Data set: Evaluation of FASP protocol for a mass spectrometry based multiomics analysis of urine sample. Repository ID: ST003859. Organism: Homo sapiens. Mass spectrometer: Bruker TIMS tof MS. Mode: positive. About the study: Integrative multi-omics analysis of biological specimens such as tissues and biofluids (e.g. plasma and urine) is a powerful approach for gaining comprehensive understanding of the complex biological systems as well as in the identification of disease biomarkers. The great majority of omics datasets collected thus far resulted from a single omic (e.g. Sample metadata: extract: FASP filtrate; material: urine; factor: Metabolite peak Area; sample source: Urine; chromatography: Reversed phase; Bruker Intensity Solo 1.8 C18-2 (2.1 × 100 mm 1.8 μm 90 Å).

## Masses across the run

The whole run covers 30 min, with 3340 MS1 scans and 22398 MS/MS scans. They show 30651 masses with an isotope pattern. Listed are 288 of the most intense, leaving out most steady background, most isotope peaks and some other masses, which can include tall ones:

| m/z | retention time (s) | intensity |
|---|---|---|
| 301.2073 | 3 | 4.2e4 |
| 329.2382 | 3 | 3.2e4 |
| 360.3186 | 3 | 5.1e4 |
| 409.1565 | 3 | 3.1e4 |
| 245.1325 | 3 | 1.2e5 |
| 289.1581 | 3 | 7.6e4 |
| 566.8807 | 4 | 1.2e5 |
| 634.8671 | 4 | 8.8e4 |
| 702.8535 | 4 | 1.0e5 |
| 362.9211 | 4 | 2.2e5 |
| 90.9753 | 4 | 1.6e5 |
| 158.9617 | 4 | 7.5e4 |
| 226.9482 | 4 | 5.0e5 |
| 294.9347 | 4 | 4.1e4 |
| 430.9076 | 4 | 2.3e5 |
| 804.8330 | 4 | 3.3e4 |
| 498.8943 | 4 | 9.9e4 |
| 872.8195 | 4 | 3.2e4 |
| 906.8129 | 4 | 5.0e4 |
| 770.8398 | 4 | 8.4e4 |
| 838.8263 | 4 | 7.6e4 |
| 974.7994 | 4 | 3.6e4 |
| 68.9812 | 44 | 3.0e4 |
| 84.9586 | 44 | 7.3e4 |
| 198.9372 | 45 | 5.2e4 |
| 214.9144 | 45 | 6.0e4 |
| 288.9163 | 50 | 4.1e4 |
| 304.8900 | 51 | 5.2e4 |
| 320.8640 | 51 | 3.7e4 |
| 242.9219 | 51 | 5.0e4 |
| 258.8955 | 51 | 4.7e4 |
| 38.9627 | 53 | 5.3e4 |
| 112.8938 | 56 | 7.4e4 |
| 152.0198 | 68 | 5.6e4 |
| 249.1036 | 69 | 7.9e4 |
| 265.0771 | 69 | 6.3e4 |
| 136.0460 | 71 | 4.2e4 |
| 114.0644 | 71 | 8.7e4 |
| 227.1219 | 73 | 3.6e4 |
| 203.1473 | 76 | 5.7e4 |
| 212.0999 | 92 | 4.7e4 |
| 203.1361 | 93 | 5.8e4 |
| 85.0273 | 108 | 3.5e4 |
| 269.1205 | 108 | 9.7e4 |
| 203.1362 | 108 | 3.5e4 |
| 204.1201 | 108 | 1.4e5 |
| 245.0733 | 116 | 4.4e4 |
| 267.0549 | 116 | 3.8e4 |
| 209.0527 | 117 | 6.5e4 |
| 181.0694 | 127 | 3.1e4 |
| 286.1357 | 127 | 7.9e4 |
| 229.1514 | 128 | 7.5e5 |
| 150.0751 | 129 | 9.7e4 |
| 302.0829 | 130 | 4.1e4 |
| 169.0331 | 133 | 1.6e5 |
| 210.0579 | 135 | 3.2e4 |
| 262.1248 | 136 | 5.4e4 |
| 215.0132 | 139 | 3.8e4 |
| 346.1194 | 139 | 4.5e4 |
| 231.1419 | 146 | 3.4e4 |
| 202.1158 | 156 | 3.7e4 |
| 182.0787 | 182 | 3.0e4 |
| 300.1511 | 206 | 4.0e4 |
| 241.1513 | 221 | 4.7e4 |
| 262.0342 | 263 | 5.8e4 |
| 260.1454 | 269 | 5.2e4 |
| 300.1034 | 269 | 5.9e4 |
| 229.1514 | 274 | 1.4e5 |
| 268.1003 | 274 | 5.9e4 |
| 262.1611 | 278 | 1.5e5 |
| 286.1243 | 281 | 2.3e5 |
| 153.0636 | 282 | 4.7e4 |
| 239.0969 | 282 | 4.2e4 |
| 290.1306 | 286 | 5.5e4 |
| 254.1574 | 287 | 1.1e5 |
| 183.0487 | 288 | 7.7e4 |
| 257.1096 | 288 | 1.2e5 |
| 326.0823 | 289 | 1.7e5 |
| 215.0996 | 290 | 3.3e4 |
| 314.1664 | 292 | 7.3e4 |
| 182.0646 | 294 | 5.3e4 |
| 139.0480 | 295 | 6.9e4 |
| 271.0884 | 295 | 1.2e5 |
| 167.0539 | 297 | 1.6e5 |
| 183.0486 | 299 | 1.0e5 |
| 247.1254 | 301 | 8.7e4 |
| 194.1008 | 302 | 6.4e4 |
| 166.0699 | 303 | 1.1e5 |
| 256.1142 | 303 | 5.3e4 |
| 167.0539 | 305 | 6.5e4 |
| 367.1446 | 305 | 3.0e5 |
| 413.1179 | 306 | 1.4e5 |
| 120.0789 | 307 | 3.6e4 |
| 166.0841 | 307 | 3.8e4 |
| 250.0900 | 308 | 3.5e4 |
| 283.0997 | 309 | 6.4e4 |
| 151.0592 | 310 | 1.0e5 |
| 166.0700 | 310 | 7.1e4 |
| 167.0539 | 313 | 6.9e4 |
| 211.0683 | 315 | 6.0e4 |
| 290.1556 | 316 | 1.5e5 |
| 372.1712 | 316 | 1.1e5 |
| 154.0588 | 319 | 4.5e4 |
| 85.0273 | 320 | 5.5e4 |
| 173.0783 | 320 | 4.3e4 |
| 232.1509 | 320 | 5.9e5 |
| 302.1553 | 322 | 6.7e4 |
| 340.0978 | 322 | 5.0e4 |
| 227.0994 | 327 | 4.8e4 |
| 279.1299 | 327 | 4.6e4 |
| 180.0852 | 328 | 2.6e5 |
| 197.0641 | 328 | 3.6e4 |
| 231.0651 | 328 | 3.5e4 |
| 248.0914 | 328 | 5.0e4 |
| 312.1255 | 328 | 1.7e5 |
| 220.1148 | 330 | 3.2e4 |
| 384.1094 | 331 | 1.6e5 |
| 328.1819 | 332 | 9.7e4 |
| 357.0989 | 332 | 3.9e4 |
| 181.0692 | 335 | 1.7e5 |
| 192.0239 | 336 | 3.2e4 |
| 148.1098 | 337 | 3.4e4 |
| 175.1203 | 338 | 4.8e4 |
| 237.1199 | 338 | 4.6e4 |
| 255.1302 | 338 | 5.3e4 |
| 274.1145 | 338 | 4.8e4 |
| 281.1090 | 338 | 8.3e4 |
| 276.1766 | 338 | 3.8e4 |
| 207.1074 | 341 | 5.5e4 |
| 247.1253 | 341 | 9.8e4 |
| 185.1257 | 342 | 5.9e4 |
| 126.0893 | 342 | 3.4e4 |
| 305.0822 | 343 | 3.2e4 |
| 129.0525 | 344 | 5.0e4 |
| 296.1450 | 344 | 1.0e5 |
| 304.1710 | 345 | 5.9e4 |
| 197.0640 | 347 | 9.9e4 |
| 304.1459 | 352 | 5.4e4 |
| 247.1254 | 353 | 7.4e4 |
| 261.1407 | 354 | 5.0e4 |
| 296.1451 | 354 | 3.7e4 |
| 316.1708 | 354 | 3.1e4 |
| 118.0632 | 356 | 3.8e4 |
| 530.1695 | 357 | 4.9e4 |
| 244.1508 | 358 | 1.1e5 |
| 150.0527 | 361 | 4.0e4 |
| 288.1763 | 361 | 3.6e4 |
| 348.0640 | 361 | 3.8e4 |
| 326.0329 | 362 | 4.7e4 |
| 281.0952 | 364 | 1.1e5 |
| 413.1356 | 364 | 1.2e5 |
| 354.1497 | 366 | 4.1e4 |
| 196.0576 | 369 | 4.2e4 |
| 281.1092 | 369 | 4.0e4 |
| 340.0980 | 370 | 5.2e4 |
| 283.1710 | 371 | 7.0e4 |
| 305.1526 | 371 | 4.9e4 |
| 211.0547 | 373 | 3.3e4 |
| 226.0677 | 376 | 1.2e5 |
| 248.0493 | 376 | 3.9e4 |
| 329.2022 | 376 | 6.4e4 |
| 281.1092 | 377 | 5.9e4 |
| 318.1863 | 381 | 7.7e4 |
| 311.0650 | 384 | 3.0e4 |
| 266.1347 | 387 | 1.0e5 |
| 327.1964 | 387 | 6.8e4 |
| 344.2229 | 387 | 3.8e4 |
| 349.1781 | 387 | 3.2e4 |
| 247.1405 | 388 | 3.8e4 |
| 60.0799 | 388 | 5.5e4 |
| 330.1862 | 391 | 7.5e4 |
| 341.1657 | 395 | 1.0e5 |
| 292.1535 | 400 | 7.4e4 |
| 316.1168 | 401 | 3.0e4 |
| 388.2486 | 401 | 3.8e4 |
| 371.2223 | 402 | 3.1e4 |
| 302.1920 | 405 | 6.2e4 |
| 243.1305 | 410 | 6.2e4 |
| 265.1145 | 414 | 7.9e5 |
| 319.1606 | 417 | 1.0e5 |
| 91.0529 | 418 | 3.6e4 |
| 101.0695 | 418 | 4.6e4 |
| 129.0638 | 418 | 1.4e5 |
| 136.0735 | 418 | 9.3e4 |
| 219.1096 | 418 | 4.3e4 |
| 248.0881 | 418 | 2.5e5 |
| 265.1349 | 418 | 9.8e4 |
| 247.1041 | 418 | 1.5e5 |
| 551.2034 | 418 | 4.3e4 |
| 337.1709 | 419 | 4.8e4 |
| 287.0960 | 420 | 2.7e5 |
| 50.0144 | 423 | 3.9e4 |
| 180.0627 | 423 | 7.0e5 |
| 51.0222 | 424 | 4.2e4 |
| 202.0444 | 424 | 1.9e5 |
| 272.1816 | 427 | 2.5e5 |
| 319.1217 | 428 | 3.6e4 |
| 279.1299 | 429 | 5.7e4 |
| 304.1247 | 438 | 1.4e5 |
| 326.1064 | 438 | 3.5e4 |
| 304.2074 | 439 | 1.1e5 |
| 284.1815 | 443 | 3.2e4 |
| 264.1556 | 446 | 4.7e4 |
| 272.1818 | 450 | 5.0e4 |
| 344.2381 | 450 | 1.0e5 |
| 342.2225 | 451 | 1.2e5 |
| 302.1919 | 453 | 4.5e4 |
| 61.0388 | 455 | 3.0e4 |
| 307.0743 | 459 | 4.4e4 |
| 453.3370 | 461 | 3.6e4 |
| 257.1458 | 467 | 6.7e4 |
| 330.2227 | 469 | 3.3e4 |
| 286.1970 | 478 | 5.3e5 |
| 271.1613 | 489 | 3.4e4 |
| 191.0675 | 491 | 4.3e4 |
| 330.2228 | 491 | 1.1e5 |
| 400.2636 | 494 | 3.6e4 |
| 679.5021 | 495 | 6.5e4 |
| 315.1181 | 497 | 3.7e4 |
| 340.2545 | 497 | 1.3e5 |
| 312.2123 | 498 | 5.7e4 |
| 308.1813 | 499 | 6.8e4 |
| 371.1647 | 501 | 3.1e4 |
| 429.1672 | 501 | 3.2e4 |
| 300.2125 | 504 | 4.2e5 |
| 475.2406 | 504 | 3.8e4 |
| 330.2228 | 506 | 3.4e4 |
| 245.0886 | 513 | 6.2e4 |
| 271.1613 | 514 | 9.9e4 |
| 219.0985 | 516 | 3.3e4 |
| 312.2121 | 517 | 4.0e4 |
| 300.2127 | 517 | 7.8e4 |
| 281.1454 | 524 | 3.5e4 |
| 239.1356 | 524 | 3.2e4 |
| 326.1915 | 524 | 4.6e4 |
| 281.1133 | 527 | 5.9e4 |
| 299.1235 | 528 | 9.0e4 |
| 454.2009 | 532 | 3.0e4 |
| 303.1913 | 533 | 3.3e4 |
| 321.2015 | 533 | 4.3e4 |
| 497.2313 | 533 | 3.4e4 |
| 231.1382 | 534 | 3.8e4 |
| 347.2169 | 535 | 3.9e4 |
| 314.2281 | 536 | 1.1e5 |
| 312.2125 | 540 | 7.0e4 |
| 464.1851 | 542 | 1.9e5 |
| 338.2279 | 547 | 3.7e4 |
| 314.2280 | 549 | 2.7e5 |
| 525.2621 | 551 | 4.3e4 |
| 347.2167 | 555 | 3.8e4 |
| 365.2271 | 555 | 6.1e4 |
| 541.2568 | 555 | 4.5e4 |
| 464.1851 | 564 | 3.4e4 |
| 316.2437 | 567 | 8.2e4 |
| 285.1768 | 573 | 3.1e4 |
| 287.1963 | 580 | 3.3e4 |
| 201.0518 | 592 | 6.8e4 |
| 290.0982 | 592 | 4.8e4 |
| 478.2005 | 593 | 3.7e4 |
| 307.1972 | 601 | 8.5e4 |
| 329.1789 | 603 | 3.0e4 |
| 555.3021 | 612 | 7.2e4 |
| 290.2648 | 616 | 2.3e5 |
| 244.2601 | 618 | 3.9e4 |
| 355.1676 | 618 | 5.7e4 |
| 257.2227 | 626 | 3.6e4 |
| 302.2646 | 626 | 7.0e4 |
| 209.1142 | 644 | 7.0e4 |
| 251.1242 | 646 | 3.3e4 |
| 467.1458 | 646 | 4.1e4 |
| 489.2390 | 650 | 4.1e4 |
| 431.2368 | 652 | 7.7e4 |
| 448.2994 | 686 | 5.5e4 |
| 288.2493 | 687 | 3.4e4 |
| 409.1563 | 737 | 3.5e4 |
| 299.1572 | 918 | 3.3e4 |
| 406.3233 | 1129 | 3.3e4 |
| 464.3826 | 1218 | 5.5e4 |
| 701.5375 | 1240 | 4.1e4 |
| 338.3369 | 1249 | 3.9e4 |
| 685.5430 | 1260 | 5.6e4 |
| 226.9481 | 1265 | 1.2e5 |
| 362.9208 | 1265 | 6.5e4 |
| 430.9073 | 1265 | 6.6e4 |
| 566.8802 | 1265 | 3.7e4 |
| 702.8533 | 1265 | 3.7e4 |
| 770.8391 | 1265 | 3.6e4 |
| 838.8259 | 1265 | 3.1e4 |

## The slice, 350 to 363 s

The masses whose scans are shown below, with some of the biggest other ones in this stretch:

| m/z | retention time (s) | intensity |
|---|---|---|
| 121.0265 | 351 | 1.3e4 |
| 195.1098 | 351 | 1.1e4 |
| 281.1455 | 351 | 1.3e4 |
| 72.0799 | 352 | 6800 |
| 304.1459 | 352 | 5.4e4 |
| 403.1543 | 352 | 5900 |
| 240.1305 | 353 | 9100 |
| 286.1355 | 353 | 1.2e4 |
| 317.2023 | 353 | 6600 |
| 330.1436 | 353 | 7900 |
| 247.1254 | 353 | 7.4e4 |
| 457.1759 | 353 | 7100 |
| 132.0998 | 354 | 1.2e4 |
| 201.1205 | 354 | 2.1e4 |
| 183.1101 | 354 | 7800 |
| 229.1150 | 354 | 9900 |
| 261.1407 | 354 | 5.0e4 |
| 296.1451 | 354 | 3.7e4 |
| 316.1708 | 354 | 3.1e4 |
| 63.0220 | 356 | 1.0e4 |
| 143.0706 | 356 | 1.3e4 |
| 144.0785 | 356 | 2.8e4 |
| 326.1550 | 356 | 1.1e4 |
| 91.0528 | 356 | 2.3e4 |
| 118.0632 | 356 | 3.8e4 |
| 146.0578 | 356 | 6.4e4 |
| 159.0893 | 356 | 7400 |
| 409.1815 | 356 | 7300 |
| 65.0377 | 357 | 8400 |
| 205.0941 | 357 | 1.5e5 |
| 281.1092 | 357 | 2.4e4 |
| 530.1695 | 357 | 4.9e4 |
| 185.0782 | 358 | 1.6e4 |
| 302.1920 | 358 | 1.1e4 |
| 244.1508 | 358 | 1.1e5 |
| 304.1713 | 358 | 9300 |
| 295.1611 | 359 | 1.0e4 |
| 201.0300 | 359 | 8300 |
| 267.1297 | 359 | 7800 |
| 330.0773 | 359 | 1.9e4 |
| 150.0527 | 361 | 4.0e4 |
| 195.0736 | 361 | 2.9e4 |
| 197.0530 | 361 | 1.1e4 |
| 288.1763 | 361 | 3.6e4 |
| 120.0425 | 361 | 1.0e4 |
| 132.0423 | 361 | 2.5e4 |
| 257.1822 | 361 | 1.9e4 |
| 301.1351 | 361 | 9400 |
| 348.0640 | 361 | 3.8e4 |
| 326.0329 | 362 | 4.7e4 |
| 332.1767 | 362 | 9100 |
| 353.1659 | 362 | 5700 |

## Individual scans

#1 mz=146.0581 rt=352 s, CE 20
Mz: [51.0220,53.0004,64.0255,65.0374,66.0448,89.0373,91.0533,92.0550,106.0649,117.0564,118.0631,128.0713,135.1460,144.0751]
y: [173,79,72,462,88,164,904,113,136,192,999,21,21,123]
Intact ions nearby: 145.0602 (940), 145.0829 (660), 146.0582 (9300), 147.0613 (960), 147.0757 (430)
Composition C9H8NO+; not identified further. May be an in-source fragment.
Assigned peaks: m/z 118.0631 C8H8N+ (loss of CO); m/z 91.0533 C7H7+ (loss of C2HNO); m/z 89.0373 C7H5+ (loss of C2H3NO); m/z 65.0374 C5H5+ (loss of C4H3NO); m/z 53.0004 C3HO+ (loss of C6H7N); m/z 51.0220 C4H3+ (loss of C5H5NO)

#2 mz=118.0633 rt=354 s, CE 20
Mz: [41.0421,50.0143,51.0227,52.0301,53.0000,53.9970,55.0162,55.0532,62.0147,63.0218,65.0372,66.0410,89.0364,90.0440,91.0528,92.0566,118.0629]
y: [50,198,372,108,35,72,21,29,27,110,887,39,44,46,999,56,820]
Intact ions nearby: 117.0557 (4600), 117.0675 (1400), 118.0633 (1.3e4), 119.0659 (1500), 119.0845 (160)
Comes out with scan 1, which has this ion among its fragments, so it may be a piece broken off in the ion source. Going by this scan only: [M+H]+ of C8H7N. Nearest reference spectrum INDOLE, c1ccc2[nH]ccc2c1; the fit is partial, so an isomer is as likely. Class: Indoles and derivatives.
Assigned peaks: m/z 118.0629 C8H8N+ precursor; m/z 91.0528 C7H7+ (loss of HCN); m/z 89.0364 C7H5+ (loss of CH3N); m/z 65.0372 C5H5+ (loss of C3H3N); m/z 63.0218 C5H3+ (loss of C3H5N); m/z 51.0227 C4H3+ (loss of C4H5N)

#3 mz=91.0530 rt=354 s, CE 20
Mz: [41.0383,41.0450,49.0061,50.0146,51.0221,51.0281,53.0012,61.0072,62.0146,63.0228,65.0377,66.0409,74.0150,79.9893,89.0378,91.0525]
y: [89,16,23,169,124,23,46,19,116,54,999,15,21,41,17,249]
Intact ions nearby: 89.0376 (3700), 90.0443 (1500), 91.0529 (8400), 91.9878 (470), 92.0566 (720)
Comes out with scan 2, which has this ion among its fragments, so it may be a piece formed before the scan. Going by this scan only: Composition C7H7+; not identified further.
Assigned peaks: m/z 91.0525 C7H7+ precursor; m/z 65.0377 C5H5+ (loss of C2H2); m/z 63.0228 C5H3+ (loss of C2H4); m/z 51.0221 C4H3+ (loss of C3H4); m/z 41.0383 C3H5+ (loss of C4H2)

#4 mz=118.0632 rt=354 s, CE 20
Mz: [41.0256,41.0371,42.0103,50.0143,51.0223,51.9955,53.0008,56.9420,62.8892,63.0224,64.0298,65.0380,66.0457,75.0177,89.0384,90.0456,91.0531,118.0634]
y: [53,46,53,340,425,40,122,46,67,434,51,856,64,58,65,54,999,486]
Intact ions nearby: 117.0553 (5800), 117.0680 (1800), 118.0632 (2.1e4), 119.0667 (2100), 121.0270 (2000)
Appears at about the same time as scan 1, which has this ion among its fragments, so it may be a piece broken off in the ion source. Going by this scan only: Composition C8H8N+; not identified further.
Assigned peaks: m/z 118.0634 C8H8N+ precursor; m/z 91.0531 C7H7+ (loss of HCN); m/z 89.0384 C7H5+ (loss of CH3N); m/z 65.0380 C5H5+ (loss of C3H3N); m/z 63.0224 C5H3+ (loss of C3H5N); m/z 51.0223 C4H3+ (loss of C4H5N); m/z 41.0371 C3H5+ (loss of C5H3N)

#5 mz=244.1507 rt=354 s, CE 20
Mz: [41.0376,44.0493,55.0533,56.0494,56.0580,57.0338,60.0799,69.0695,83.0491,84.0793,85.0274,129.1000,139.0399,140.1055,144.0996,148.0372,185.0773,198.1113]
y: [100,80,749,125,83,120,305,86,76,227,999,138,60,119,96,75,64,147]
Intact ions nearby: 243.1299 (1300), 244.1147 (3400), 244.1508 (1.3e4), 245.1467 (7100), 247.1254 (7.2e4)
Composition C12H22NO4+; not identified further. Likely class: Fatty Acyls.
Assigned peaks: m/z 198.1113 C10H16NO3+ (loss of C2H6O); m/z 144.0996 C7H14NO2+; m/z 140.1055 C8H14NO+; m/z 85.0274 C4H5O2+; m/z 84.0793 C5H10N+; m/z 83.0491 C5H7O+; m/z 69.0695 C5H9+; m/z 60.0799 C3H10N+; m/z 57.0338 C3H5O+; m/z 56.0494 C3H6N+; m/z 55.0533 C4H7+; m/z 44.0493 C2H6N+; m/z 41.0376 C3H5+

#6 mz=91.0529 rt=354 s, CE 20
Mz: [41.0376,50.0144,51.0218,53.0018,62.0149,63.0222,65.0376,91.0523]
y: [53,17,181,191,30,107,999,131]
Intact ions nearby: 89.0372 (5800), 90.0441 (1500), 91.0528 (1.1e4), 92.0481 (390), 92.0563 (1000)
Elutes with scan 2, which has this ion among its fragments, so it may be a piece broken off in the ion source. Without that clue: Composition C7H7+; not identified further. May be an in-source fragment.
Assigned peaks: m/z 91.0523 C7H7+ precursor; m/z 65.0376 C5H5+ (loss of C2H2); m/z 63.0222 C5H3+ (loss of C2H4); m/z 51.0218 C4H3+ (loss of C3H4); m/z 41.0376 C3H5+ (loss of C4H2)

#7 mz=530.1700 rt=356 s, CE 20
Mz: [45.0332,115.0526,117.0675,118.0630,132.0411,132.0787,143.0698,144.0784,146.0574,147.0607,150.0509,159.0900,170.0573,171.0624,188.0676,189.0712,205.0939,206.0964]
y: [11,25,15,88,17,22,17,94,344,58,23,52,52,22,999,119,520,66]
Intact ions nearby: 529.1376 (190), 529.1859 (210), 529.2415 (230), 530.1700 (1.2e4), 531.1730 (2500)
Formula candidates: C19H32NO16+, score 0.25.

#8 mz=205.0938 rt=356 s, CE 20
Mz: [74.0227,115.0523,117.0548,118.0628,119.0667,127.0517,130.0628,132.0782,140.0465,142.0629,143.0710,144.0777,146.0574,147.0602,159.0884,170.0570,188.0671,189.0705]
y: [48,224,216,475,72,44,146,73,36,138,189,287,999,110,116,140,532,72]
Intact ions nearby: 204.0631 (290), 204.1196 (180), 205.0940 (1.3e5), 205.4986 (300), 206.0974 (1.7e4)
Likely Tryptophan, NC(Cc1c[nH]c2ccccc12)C(=O)O (C11H12N2O2, [M+H]+). Likely class: Indoles and derivatives.
Assigned peaks: m/z 146.0574 C9H8NO+ (loss of C2H5NO); m/z 142.0629 C10H8N+ (loss of CH5NO2); m/z 132.0782 C9H10N+ from *Cc1c[nH]c2ccccc12; m/z 130.0628 C9H8N+ indolylmethyl (quinolinium); m/z 127.0517 C10H7+ (loss of CH6N2O2); m/z 118.0628 C8H8N+ from *c1c[nH]c2ccccc12; m/z 115.0523 C9H7+ (loss of C2H6N2O2); m/z 74.0227 C2H4NO2+
Ranked candidates for C11H12N2O2 [M+H]+: Tryptophan, NC(Cc1c[nH]c2ccccc12)C(=O)O, p=0.80; none of these, p=0.20

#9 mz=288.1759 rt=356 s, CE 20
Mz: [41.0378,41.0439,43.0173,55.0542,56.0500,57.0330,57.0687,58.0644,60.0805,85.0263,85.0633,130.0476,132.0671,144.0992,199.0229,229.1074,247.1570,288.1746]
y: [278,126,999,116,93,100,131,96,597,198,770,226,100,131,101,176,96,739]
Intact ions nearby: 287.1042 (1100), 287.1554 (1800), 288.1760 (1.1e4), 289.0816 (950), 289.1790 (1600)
Formula candidates: C14H26NO5+, score 0.24. By mass alone: 60.0805 C3H10N+, 58.0644 C3H8N+, 57.0687 C4H9+, 57.0330 C3H5O+, 56.0500 C3H6N+, 55.0542 C4H7+, 43.0173 C2H3O+, 41.0378 C3H5+.

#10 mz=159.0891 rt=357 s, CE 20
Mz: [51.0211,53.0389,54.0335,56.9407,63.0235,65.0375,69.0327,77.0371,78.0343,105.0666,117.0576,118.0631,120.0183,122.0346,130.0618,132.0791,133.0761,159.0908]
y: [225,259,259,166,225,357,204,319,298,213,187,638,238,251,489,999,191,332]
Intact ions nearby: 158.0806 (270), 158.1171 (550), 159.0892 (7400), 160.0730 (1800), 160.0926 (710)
Best ion formula, uncertain: C10H11N2+. Another ion of the same compound would help confirm this.
Assigned peaks: m/z 159.0908 C10H11N2+ precursor; m/z 133.0761 C8H9N2+ (loss of C2H2); m/z 132.0791 C9H10N+ (loss of HCN); m/z 118.0631 C8H8N+ (loss of C2H3N); m/z 78.0343 C5H4N+ (loss of C5H7N); m/z 77.0371 C6H5+ (loss of C4H6N2); m/z 65.0375 C5H5+ (loss of C5H6N2); m/z 63.0235 C5H3+ (loss of C5H8N2); m/z 54.0335 C3H4N+; m/z 53.0389 C4H5+; m/z 51.0211 C4H3+

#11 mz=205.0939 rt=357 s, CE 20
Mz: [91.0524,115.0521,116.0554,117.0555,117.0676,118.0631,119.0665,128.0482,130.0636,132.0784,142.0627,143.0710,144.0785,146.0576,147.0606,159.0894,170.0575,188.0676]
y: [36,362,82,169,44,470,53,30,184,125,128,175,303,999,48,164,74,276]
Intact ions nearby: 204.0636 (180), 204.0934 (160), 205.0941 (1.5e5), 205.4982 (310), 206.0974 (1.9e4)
Likely Tryptophan, NC(Cc1c[nH]c2ccccc12)C(=O)O (C11H12N2O2, [M+H]+). Likely class: Indoles and derivatives.
Assigned peaks: m/z 188.0676 C11H10NO2+ (loss of NH3); m/z 170.0575 C11H8NO+ (loss of H2O + NH3); m/z 159.0894 C10H11N2+ tryptophan immonium; m/z 146.0576 C9H8NO+ (loss of C2H5NO); m/z 144.0785 C10H10N+ (loss of CH3NO2); m/z 142.0627 C10H8N+ (loss of CH5NO2); m/z 132.0784 C9H10N+ from *Cc1c[nH]c2ccccc12; m/z 130.0636 C9H8N+ indolylmethyl (quinolinium); m/z 118.0631 C8H8N+ from *c1c[nH]c2ccccc12; m/z 117.0676 C9H9+ (loss of C2H4N2O2); m/z 115.0521 C9H7+ (loss of C2H6N2O2)
Ranked candidates for C11H12N2O2 [M+H]+: Tryptophan, NC(Cc1c[nH]c2ccccc12)C(=O)O, p=0.71; none of these, p=0.29

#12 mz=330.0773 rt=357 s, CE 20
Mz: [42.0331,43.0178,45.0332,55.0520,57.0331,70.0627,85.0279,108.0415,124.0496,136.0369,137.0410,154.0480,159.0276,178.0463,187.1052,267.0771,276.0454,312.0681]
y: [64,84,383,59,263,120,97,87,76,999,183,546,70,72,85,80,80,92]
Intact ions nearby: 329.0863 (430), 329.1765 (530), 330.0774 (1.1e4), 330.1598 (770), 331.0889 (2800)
Ion C13H16NO9+, likely [M+H]+ of C13H15NO9; structure open. Likely class: Organooxygen compounds. A better scan would help confirm this.
Assigned peaks: m/z 312.0681 C13H14NO8+ (loss of H2O); m/z 159.0276 C6H7O5+; m/z 154.0480 C7H8NO3+; m/z 136.0369 C7H6NO2+; m/z 85.0279 C4H5O2+; m/z 57.0331 C3H5O+; m/z 45.0332 C2H5O+; m/z 43.0178 C2H3O+; m/z 42.0331 C2H4N+

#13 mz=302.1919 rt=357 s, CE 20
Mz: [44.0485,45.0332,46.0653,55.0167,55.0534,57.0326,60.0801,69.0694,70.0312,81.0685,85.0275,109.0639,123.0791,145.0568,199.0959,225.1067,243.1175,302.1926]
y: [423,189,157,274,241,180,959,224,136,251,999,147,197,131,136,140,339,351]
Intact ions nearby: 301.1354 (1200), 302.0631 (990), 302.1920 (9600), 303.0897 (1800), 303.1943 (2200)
Best ion formula, uncertain: C15H28NO5+. A better scan would help confirm this.
Assigned peaks: m/z 302.1926 C15H28NO5+ precursor; m/z 199.0959 C10H15O4+; m/z 123.0791 C8H11O+; m/z 109.0639 C7H9O+; m/z 85.0275 C4H5O2+; m/z 81.0685 C6H9+; m/z 69.0694 C5H9+; m/z 60.0801 C3H10N+; m/z 57.0326 C3H5O+; m/z 55.0534 C4H7+; m/z 55.0167 C3H3O+; m/z 46.0653 C2H8N+; m/z 45.0332 C2H5O+; m/z 44.0485 C2H6N+

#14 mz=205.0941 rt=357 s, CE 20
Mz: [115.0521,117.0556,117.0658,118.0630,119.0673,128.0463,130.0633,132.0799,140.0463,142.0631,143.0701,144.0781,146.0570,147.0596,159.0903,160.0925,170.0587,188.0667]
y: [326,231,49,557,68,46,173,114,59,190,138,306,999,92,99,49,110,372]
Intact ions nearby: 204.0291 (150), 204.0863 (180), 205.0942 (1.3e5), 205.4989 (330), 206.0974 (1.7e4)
Composition C11H13N2O2+; not identified further. A better scan would help confirm this.
Assigned peaks: m/z 170.0587 C11H8NO+ (loss of H2O + NH3); m/z 159.0903 C10H11N2+ (loss of CH2O2); m/z 144.0781 C10H10N+ (loss of CH3NO2); m/z 142.0631 C10H8N+ (loss of CH5NO2); m/z 132.0799 C9H10N+ (loss of C2H3NO2); m/z 130.0633 C9H8N+ (loss of C2H5NO2); m/z 118.0630 C8H8N+ (loss of C3H5NO2); m/z 117.0658 C4H9N2O2+ (loss of C7H4); m/z 115.0521 C9H7+ (loss of C2H6N2O2)

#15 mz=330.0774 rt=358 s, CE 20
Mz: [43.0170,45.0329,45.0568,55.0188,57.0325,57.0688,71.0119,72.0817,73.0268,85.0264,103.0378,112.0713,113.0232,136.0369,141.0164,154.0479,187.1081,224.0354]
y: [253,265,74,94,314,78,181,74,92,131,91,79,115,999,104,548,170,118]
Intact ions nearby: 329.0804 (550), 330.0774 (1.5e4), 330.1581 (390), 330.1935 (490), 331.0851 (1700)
Ion C13H16NO9+, likely [M+H]+ of C13H15NO9; structure open. A better scan would help confirm this.
Assigned peaks: m/z 154.0479 C7H8NO3+; m/z 141.0164 C6H5O4+; m/z 136.0369 C7H6NO2+; m/z 113.0232 C5H5O3+; m/z 103.0378 C4H7O3+; m/z 85.0264 C4H5O2+; m/z 73.0268 C3H5O2+; m/z 72.0817 C4H10N+; m/z 71.0119 C3H3O2+; m/z 57.0688 C4H9+; m/z 57.0325 C3H5O+; m/z 55.0188 C3H3O+; m/z 45.0329 C2H5O+; m/z 43.0170 C2H3O+

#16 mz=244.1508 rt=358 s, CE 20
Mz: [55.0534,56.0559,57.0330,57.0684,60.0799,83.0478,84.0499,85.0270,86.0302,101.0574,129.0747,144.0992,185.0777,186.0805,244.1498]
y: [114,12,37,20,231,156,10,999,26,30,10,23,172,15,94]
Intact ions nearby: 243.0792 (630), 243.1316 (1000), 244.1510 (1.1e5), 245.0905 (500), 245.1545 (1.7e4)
Composition C12H22NO4+; not identified further. Likely class: Fatty Acyls.
Assigned peaks: m/z 85.0270 C4H5O2+; m/z 83.0478 C5H7O+; m/z 60.0799 C3H10N+; m/z 55.0534 C4H7+

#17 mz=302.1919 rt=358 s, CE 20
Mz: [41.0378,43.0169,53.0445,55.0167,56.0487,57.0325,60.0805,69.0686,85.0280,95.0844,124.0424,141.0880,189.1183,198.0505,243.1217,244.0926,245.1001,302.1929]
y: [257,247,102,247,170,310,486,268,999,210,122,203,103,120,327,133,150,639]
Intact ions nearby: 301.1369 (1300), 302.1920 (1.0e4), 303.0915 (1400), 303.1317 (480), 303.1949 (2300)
Best ion formula, uncertain: C15H28NO5+.
Assigned peaks: m/z 302.1929 C15H28NO5+ precursor; m/z 243.1217 C12H19O5+ (loss of C3H9N); m/z 95.0844 C7H11+; m/z 85.0280 C4H5O2+; m/z 69.0686 C5H9+; m/z 60.0805 C3H10N+; m/z 57.0325 C3H5O+; m/z 56.0487 C3H6N+; m/z 55.0167 C3H3O+; m/z 43.0169 C2H3O+; m/z 41.0378 C3H5+

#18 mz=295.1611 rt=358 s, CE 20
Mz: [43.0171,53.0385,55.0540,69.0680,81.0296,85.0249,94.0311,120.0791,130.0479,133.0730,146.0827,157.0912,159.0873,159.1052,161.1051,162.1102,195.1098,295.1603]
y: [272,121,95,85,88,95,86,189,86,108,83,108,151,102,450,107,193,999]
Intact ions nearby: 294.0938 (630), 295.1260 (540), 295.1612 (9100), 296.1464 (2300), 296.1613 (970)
Formula candidates: C15H23N2O4+, score 0.09. By mass alone: 69.0680 C5H9+, 55.0540 C4H7+, 43.0171 C2H3O+.

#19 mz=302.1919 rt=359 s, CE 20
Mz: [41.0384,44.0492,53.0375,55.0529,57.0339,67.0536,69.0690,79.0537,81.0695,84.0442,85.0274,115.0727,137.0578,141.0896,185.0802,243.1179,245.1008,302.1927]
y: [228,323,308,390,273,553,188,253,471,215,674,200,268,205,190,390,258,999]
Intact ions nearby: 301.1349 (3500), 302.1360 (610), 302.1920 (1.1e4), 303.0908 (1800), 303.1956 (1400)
Best ion formula, uncertain: C15H28NO5+. A better scan would help confirm this.
Assigned peaks: m/z 302.1927 C15H28NO5+ precursor; m/z 185.0802 C9H13O4+; m/z 141.0896 C8H13O2+; m/z 137.0578 C8H9O2+; m/z 85.0274 C4H5O2+; m/z 84.0442 C4H6NO+; m/z 81.0695 C6H9+; m/z 79.0537 C6H7+; m/z 69.0690 C5H9+; m/z 67.0536 C5H7+; m/z 57.0339 C3H5O+; m/z 55.0529 C4H7+; m/z 53.0375 C4H5+; m/z 44.0492 C2H6N+; m/z 41.0384 C3H5+

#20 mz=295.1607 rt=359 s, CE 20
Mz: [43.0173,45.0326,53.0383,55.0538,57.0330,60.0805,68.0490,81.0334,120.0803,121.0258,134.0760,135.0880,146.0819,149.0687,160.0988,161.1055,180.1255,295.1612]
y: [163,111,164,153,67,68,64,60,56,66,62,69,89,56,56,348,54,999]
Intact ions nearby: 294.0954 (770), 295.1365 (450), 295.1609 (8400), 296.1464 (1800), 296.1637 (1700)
Best ion formula, uncertain: C15H23N2O4+. The call may need more than this one scan.
Assigned peaks: m/z 295.1612 C15H23N2O4+ precursor; m/z 161.1055 C10H13N2+; m/z 149.0687 C8H9N2O+; m/z 146.0819 C6H12NO3+; m/z 120.0803 C8H10N+; m/z 81.0334 C5H5O+; m/z 68.0490 C4H6N+; m/z 60.0805 C3H10N+; m/z 57.0330 C3H5O+; m/z 55.0538 C4H7+; m/z 53.0383 C4H5+; m/z 45.0326 C2H5O+; m/z 43.0173 C2H3O+

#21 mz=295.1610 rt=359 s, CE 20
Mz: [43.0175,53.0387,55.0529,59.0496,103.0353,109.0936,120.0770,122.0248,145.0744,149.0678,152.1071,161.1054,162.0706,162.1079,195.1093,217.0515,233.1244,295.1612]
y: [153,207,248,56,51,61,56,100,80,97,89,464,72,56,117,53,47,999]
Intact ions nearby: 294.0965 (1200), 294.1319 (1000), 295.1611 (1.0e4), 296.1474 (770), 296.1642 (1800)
By mass alone: 59.0496 C3H7O+, 55.0529 C4H7+, 43.0175 C2H3O+.

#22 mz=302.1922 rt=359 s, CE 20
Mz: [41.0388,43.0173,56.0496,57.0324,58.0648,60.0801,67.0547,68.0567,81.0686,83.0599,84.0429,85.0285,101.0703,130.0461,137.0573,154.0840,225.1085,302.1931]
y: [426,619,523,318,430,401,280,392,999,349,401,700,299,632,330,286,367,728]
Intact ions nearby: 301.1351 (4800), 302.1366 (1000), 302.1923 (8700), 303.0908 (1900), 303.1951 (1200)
Best ion formula, uncertain: C15H28NO5+. A better scan would help confirm this.
Assigned peaks: m/z 302.1931 C15H28NO5+ precursor; m/z 225.1085 C12H17O4+; m/z 154.0840 C8H12NO2+; m/z 137.0573 C8H9O2+; m/z 85.0285 C4H5O2+; m/z 84.0429 C4H6NO+; m/z 81.0686 C6H9+; m/z 67.0547 C5H7+; m/z 60.0801 C3H10N+; m/z 58.0648 C3H8N+; m/z 57.0324 C3H5O+; m/z 56.0496 C3H6N+; m/z 43.0173 C2H3O+; m/z 41.0388 C3H5+

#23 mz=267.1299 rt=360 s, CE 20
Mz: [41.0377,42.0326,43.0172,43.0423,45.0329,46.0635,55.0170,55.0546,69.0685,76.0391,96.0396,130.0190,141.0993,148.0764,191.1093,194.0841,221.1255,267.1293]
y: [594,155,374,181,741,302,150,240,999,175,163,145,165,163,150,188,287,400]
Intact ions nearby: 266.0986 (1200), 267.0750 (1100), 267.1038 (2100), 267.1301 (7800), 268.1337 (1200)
Formula candidates: C13H19N2O4+, score 0.43. Neutral losses: CH2O2 to 221.1255. By mass alone: 76.0391 C2H6NO2+, 69.0685 C5H9+, 55.0546 C4H7+, 55.0170 C3H3O+, 46.0635 C2H8N+, 45.0329 C2H5O+, 43.0172 C2H3O+, 42.0326 C2H4N+, 41.0377 C3H5+.

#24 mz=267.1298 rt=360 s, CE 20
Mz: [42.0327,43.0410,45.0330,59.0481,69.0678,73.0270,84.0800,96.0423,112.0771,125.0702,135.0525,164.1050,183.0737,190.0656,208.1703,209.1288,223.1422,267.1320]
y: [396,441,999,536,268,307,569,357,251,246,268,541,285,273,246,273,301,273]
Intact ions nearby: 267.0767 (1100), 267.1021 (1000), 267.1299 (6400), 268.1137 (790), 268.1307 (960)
Formula candidates: C13H19N2O4+, score 0.43. Neutral losses: CO2 to 223.1422. By mass alone: 84.0800 C5H10N+, 73.0270 C3H5O2+, 69.0678 C5H9+, 59.0481 C3H7O+, 45.0330 C2H5O+, 42.0327 C2H4N+. Often a marker: 84.0800 (lysine or pipecolate immonium); isomers are possible.

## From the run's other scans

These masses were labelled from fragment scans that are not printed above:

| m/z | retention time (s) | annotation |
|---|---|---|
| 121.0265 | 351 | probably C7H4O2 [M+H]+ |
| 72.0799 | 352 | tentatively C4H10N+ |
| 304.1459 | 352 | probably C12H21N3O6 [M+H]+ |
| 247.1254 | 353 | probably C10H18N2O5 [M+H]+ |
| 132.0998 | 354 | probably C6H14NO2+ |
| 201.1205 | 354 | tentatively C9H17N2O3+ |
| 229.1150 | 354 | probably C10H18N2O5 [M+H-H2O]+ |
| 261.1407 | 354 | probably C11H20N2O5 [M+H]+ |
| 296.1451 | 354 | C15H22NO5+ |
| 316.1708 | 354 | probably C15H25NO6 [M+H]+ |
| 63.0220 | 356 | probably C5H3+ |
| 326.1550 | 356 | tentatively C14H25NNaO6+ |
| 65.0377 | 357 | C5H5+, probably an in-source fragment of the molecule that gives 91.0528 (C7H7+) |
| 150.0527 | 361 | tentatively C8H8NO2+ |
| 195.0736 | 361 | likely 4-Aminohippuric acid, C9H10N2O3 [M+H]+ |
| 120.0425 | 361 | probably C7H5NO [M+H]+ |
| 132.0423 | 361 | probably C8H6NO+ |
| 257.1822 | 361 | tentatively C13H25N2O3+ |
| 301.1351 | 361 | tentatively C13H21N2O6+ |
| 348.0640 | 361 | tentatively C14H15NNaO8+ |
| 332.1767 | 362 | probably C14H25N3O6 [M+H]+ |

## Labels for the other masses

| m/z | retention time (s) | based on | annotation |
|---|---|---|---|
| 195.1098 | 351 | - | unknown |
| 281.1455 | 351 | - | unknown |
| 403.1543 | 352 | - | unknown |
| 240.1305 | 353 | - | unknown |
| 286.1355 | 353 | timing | probably [M+H-H2O]+ of the molecule that gives 304.1459 (C12H21N3O6) |
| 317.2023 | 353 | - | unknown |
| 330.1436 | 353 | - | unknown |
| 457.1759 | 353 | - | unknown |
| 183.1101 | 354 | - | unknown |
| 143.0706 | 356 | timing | probably an in-source fragment of the molecule that gives 205.0941 (likely Tryptophan) |
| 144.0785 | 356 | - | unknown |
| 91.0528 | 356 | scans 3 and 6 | C7H7+ |
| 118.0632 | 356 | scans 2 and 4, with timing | tentatively INDOLE or an isomer, C8H7N [M+H]+, though it may just be an in-source fragment of the molecule that gives 205.0941 (likely Tryptophan) |
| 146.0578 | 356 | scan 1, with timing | C9H8NO+, probably an in-source fragment of the molecule that gives 205.0941 (likely Tryptophan) |
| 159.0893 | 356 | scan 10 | tentatively C10H11N2+ |
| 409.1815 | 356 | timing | probably [2M+H]+ of the molecule that gives 205.0941 (likely Tryptophan) |
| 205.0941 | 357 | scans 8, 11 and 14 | likely Tryptophan, C11H12N2O2 [M+H]+ |
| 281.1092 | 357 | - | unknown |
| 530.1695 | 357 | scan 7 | unknown |
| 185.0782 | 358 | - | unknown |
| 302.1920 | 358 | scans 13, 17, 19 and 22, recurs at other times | tentatively C15H28NO5+ (perhaps background, or a peak's tail) |
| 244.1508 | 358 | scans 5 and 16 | C12H22NO4+ |
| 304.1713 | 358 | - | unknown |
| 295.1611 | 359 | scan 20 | tentatively C15H23N2O4+ |
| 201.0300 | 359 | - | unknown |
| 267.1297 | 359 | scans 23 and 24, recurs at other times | unknown (perhaps background, or a peak's tail) |
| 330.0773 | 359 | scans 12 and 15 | probably C13H15NO9 [M+H]+ |
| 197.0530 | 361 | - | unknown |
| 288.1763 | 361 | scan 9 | unknown |
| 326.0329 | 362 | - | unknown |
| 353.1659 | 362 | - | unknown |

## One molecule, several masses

- At 352 s, 2 masses probably come from one molecule, C12H21N3O6: 304.1459 [M+H]+ and 286.1355 [M+H-H2O]+.
- At 357 s, 4 masses probably come from one molecule, likely Tryptophan (C11H12N2O2): 205.0941 [M+H]+, 409.1815 [2M+H]+, 143.0706 fragment and 146.0578 fragment.